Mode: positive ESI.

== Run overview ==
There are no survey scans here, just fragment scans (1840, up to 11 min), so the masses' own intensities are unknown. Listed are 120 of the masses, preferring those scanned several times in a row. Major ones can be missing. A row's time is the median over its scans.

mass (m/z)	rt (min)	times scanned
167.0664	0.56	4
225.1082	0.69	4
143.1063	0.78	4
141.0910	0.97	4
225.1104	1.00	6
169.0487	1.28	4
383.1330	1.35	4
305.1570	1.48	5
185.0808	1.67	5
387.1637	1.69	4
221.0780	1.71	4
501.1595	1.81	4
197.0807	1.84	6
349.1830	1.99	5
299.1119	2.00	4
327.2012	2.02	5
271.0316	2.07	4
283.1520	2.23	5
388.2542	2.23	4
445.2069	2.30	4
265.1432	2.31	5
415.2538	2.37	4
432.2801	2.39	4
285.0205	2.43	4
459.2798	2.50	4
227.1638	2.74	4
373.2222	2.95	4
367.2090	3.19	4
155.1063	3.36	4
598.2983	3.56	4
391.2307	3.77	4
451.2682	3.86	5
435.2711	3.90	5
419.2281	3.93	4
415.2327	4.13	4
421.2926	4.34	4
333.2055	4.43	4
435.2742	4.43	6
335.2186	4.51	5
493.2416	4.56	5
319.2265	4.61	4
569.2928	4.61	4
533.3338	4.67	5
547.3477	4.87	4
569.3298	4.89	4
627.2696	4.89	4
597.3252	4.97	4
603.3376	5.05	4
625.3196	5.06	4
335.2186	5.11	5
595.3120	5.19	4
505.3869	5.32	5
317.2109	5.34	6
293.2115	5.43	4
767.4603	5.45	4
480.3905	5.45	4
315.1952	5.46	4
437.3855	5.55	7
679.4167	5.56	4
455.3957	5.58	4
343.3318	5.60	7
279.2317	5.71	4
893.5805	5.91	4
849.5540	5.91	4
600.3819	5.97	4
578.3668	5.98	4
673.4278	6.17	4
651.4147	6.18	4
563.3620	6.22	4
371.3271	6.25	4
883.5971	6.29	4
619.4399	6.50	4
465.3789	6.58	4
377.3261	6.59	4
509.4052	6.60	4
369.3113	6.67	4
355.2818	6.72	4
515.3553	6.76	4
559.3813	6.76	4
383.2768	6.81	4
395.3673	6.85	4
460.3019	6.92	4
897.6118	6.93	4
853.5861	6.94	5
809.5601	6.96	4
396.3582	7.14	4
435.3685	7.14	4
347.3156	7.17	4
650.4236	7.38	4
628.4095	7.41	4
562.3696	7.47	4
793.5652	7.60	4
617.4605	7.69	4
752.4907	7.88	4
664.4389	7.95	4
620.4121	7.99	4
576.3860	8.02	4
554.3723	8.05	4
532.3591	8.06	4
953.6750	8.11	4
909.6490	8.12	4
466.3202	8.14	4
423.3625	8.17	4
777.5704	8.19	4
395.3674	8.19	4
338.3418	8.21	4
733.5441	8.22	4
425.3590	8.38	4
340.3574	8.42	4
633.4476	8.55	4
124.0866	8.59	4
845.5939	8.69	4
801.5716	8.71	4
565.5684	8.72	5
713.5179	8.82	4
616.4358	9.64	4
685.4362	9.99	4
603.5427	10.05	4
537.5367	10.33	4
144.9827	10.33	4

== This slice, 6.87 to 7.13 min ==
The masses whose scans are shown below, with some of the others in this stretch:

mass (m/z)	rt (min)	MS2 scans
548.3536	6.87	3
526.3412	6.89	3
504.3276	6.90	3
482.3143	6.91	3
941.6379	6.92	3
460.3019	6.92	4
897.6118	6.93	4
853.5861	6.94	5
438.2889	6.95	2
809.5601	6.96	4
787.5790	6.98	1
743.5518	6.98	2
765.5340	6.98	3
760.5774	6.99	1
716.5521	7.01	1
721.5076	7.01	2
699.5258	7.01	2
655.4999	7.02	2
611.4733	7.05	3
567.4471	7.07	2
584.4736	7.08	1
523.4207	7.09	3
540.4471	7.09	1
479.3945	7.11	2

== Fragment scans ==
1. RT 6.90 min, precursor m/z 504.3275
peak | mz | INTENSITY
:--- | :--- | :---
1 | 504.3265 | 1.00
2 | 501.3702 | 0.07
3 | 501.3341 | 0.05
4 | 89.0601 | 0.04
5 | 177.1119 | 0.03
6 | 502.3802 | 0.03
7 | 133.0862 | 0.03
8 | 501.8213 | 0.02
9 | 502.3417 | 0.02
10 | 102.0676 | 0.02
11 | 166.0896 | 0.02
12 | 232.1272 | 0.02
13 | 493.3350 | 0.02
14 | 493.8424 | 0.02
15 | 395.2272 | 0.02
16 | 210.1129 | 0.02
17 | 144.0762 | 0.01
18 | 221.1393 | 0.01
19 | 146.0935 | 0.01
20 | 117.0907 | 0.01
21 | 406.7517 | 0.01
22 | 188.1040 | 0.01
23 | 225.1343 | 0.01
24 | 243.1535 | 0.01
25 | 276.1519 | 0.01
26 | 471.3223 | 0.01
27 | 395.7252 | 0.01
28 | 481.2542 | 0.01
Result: Low-mass fragments fit 144.0762 C5H10N3O2+, 133.0862 C6H13O3+, 117.0907 C6H13O2+, 89.0601 C4H9O2+. Possible markers: 133.0862 (polyethylene glycol unit), 89.0601 (polyethylene glycol unit).

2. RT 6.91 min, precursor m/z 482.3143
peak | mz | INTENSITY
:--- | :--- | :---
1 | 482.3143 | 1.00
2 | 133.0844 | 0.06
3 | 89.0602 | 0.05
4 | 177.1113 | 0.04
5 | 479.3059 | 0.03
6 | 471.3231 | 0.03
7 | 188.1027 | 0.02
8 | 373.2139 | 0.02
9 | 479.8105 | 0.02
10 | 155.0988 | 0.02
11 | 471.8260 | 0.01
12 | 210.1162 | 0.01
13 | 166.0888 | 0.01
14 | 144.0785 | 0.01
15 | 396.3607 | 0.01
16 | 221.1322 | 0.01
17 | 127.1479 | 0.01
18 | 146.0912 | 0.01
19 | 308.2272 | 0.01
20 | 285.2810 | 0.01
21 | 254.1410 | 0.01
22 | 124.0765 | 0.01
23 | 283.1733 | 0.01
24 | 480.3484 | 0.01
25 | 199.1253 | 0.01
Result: Low-mass fragments fit 127.1479 C9H19+, 89.0602 C4H9O2+. Possible markers: 89.0602 (polyethylene glycol unit).

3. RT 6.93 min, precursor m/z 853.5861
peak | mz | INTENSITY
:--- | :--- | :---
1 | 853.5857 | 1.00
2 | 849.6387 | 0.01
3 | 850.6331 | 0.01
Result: Best ion formula, uncertain: C42H86NaO15+. This ion alone may not settle the call.

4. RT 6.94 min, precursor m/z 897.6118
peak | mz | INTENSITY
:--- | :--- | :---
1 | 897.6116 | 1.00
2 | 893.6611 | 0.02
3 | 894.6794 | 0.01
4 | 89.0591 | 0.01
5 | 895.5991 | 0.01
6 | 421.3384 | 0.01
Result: Best ion formula, uncertain: C44H90NaO16+. This ion alone may not settle the call.

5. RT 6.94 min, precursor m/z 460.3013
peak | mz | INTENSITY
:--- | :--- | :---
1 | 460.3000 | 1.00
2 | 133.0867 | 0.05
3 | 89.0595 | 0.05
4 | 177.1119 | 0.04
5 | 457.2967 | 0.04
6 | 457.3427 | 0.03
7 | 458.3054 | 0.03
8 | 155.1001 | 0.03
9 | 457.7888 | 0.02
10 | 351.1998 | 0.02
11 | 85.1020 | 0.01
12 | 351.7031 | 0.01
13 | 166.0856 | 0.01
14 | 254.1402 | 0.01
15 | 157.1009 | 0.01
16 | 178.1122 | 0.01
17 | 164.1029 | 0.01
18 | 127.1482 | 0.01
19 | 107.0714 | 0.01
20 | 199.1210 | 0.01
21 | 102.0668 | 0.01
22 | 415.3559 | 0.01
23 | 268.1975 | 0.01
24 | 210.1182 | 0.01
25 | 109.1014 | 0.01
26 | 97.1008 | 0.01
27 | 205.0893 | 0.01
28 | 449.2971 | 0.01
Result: Low-mass fragments fit 157.1009 C12H13+, 127.1482 C9H19+, 109.1014 C8H13+, 97.1008 C7H13+, 89.0595 C4H9O2+. Possible markers: 89.0595 (polyethylene glycol unit).

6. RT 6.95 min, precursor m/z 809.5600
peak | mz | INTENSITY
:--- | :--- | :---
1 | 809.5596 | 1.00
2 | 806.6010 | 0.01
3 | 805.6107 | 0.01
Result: Best ion formula, uncertain: C40H82NaO14+. This ion alone may not settle the call.

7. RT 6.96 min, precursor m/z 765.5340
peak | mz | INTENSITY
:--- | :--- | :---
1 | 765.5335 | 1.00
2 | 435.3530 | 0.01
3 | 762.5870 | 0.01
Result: Best ion formula, uncertain: C38H78NaO13+. This ion alone may not settle the call.

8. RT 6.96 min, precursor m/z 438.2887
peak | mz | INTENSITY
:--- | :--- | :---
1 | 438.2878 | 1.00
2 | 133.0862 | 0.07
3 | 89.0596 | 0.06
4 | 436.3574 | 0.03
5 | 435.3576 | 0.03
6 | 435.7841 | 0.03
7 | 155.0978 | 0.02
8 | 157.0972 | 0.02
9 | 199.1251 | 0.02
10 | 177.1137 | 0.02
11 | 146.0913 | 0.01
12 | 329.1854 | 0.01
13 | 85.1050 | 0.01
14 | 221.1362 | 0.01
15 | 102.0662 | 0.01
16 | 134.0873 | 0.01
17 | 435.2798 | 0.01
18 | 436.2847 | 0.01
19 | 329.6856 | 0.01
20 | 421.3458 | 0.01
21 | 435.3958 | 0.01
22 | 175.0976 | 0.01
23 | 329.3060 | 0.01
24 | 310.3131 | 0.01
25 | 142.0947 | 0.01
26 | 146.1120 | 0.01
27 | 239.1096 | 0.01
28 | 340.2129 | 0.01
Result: Low-mass fragments fit 157.0972 C7H13N2O2+, 133.0862 C6H13O3+, 89.0596 C4H9O2+. Possible markers: 133.0862 (polyethylene glycol unit), 89.0596 (polyethylene glycol unit).

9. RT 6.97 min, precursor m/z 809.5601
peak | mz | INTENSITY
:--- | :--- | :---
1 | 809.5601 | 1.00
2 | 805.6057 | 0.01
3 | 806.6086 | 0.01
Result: Best ion formula, uncertain: C40H82NaO14+. This ion alone may not settle the call.

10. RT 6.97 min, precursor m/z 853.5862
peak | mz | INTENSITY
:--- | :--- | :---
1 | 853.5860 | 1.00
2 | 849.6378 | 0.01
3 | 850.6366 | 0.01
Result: Best ion formula, uncertain: C42H86NaO15+. This ion alone may not settle the call.

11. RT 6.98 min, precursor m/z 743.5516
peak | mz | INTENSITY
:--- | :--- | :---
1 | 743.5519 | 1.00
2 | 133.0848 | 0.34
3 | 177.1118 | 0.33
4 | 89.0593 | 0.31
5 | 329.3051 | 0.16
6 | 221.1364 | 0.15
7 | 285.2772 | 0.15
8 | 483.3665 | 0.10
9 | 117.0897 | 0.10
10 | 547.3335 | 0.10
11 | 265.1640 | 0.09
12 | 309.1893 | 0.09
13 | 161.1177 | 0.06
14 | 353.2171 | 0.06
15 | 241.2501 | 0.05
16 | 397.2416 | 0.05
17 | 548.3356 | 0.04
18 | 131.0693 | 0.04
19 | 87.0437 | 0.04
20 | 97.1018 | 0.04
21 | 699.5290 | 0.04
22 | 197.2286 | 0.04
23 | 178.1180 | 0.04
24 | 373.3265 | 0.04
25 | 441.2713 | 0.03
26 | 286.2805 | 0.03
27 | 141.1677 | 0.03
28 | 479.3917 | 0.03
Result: Ion C38H79O13+, likely [M+H]+ of C38H78O13; structure open. Confidence 0.80. Class: Organooxygen compounds.
Candidates for C38H78O13 [M+H]+, with the chance of each:
CCCCCCCCCCCCCCOCCOCCOCCOCCOCCOCCOCCOCCOCCOCCOCCOCCO (0.46)
none of these (0.54)

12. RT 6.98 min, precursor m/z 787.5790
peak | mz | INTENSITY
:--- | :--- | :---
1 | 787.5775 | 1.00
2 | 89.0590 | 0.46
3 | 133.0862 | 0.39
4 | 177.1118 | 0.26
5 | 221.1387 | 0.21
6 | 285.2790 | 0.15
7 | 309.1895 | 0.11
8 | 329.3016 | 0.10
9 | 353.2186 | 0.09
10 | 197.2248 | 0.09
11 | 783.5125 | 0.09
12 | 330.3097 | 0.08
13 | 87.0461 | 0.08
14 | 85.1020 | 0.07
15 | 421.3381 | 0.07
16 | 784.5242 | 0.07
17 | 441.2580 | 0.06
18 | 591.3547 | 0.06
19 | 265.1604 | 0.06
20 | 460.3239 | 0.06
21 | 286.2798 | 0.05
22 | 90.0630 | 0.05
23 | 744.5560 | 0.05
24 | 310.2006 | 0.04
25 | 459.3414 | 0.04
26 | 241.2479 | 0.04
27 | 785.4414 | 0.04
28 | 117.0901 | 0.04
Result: Low-mass fragments fit 133.0862 C6H13O3+, 89.0590 C4H9O2+. Possible markers: 133.0862 (polyethylene glycol unit), 89.0590 (polyethylene glycol unit).

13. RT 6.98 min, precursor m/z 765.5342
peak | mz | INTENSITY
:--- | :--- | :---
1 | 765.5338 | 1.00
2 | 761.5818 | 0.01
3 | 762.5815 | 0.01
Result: Comes out with scan 11, and together they fit one molecule, C38H78O13, as [M+H]+ there and [M+Na]+ here. That would make the ion C38H78NaO13+.

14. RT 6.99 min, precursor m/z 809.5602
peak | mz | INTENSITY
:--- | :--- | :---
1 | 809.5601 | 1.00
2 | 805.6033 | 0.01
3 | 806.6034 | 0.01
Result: Best ion formula, uncertain: C40H82NaO14+. This ion alone may not settle the call.

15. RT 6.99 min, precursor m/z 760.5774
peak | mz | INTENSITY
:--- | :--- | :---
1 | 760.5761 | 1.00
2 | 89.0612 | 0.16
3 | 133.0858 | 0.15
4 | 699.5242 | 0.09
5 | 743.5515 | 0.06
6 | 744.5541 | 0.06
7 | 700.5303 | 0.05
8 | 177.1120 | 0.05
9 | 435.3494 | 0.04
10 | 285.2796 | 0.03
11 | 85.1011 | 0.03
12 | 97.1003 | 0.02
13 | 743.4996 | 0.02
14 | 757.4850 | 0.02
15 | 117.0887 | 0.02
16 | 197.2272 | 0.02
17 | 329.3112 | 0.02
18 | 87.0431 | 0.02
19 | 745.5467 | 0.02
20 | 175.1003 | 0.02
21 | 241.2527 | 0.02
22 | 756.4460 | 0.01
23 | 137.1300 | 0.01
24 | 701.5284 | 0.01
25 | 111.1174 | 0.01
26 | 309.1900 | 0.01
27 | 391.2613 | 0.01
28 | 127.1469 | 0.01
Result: Appears at about the same time as scan 11, and the two masses fit one molecule, C38H78O13, as [M+H]+ there and [M+NH4]+ here. The ion is then C38H82NO13+.

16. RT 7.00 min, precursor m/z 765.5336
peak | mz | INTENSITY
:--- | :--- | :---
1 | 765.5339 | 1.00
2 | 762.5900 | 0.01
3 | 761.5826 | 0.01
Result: Comes out with scan 11, and the two masses fit one molecule, C38H78O13, as [M+H]+ there and [M+Na]+ here. The ion is then C38H78NaO13+.

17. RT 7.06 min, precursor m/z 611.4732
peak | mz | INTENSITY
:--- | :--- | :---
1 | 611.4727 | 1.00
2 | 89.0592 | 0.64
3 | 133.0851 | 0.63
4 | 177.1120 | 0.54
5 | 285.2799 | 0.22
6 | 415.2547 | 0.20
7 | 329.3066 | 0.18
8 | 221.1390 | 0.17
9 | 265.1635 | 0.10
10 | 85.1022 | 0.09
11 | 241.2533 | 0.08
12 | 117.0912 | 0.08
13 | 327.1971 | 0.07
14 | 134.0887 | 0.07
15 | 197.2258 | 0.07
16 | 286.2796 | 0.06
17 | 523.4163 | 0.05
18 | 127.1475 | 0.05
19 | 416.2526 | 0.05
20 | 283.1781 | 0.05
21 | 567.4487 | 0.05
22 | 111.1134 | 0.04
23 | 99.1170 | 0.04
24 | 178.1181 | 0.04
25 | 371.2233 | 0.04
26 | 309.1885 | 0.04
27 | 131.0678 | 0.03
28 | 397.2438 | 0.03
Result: Likely CCCCCCCCCCCCCCOCCOCCOCCOCCOCCOCCOCCOCCOCCO or a close isomer (C32H66O10, [M+H]+). Confidence 0.72. Class: Organooxygen compounds.

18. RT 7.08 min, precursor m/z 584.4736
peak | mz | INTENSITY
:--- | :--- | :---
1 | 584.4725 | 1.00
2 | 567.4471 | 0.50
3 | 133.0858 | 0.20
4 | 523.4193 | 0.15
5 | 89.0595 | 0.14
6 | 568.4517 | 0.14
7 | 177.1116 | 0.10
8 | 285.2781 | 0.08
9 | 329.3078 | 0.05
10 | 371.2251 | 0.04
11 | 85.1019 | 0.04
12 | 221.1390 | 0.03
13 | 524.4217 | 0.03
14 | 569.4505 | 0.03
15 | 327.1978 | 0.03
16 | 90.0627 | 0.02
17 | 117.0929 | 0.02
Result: Tentatively CCCCCCCCCCCCCCOCCOCCOCCOCCOCCOCCOCCOCCO or a related isomer (C30H62O9, [M+NH4]+). Confidence 0.51. Class: Organooxygen compounds.

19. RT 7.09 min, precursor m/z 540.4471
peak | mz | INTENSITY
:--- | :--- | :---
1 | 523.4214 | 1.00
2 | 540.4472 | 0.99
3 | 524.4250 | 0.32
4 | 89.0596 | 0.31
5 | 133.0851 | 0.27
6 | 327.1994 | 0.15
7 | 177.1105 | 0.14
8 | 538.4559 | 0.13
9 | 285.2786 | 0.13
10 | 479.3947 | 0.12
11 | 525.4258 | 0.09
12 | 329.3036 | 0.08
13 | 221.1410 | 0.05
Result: Best ion formula, uncertain: C28H62NO8+. This scan alone may not settle the call. Confidence 0.73.
Candidates for C28H58O8 [M+NH4]+, with the chance of each:
CCCCCCCCCCCCCCOCCOCCOCCOCCOCCOCCOCCO (0.24)
none of these (0.76)

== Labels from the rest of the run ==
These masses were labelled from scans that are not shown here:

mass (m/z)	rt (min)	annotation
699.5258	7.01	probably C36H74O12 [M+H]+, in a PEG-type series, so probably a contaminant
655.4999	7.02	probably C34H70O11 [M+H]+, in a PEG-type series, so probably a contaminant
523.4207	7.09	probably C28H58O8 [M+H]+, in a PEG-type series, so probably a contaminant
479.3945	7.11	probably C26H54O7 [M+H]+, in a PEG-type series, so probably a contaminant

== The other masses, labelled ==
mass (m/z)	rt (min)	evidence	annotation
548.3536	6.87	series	likely an ethoxylated polymer, one of a series with steps of C2H4O
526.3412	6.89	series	likely an ethoxylated polymer, one of a series with steps of C2H4O
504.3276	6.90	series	likely an ethoxylated polymer, one of a series with steps of C2H4O
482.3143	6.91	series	likely an ethoxylated polymer, one of a series with steps of C2H4O
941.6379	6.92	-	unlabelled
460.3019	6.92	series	likely an ethoxylated polymer, one of a series with steps of C2H4O
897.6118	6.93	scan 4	tentatively C44H90NaO16+
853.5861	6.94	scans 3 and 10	tentatively C42H86NaO15+
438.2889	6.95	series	likely an ethoxylated polymer, one of a series with steps of C2H4O
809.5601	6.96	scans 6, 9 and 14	tentatively C40H82NaO14+
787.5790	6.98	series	likely an ethoxylated polymer, one of a series with steps of C2H4O
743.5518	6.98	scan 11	probably C38H78O13 [M+H]+, in a PEG-type series, so probably a contaminant
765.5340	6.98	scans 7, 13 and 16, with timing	probably [M+Na]+ of the molecule that gives 743.5518 (C38H78O13), in a PEG-type series, so probably a contaminant
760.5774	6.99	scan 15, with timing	probably [M+NH4]+ of the molecule that gives 743.5518 (C38H78O13), in a PEG-type series, so probably a contaminant
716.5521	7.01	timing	probably [M+NH4]+ of the molecule that gives 699.5258 (C36H74O12), in a PEG-type series, so probably a contaminant
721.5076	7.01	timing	probably [M+Na]+ of the molecule that gives 699.5258 (C36H74O12), in a PEG-type series, so probably a contaminant
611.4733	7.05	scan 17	likely CCCCCCCCCCCCCCOCCOCCOCCOCCOCCOCCOCCOCCOCCO or an isomer, C32H66O10 [M+H]+, usually a lab contaminant
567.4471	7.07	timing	probably [M+H]+ of the molecule that gives 584.4736 (tentatively CCCCCCCCCCCCCCOCCOCCOCCOCCOCCOCCOCCOCCO or an isomer), usually a lab contaminant
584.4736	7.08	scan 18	tentatively CCCCCCCCCCCCCCOCCOCCOCCOCCOCCOCCOCCOCCO or an isomer, C30H62O9 [M+NH4]+, usually a lab contaminant
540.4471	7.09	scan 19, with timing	probably [M+NH4]+ of the molecule that gives 523.4207 (C28H58O8), in a PEG-type series, so probably a contaminant

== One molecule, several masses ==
- At 6.98 min, 3 masses probably come from one molecule, C38H78O13, in a PEG-type series, so probably a contaminant: 743.5518 [M+H]+, 765.5340 [M+Na]+ and 760.5774 [M+NH4]+.
- At 7.01 min, 3 masses probably come from one molecule, C36H74O12, in a PEG-type series, so probably a contaminant: 699.5258 [M+H]+, 721.5076 [M+Na]+ and 716.5521 [M+NH4]+.
- At 7.08 min, 2 masses probably come from one molecule, tentatively CCCCCCCCCCCCCCOCCOCCOCCOCCOCCOCCOCCOCCO or an isomer (C30H62O9), usually a lab contaminant: 584.4736 [M+NH4]+ and 567.4471 [M+H]+.
- At 7.09 min, 2 masses probably come from one molecule, C28H58O8, in a PEG-type series, so probably a contaminant: 523.4207 [M+H]+ and 540.4471 [M+NH4]+.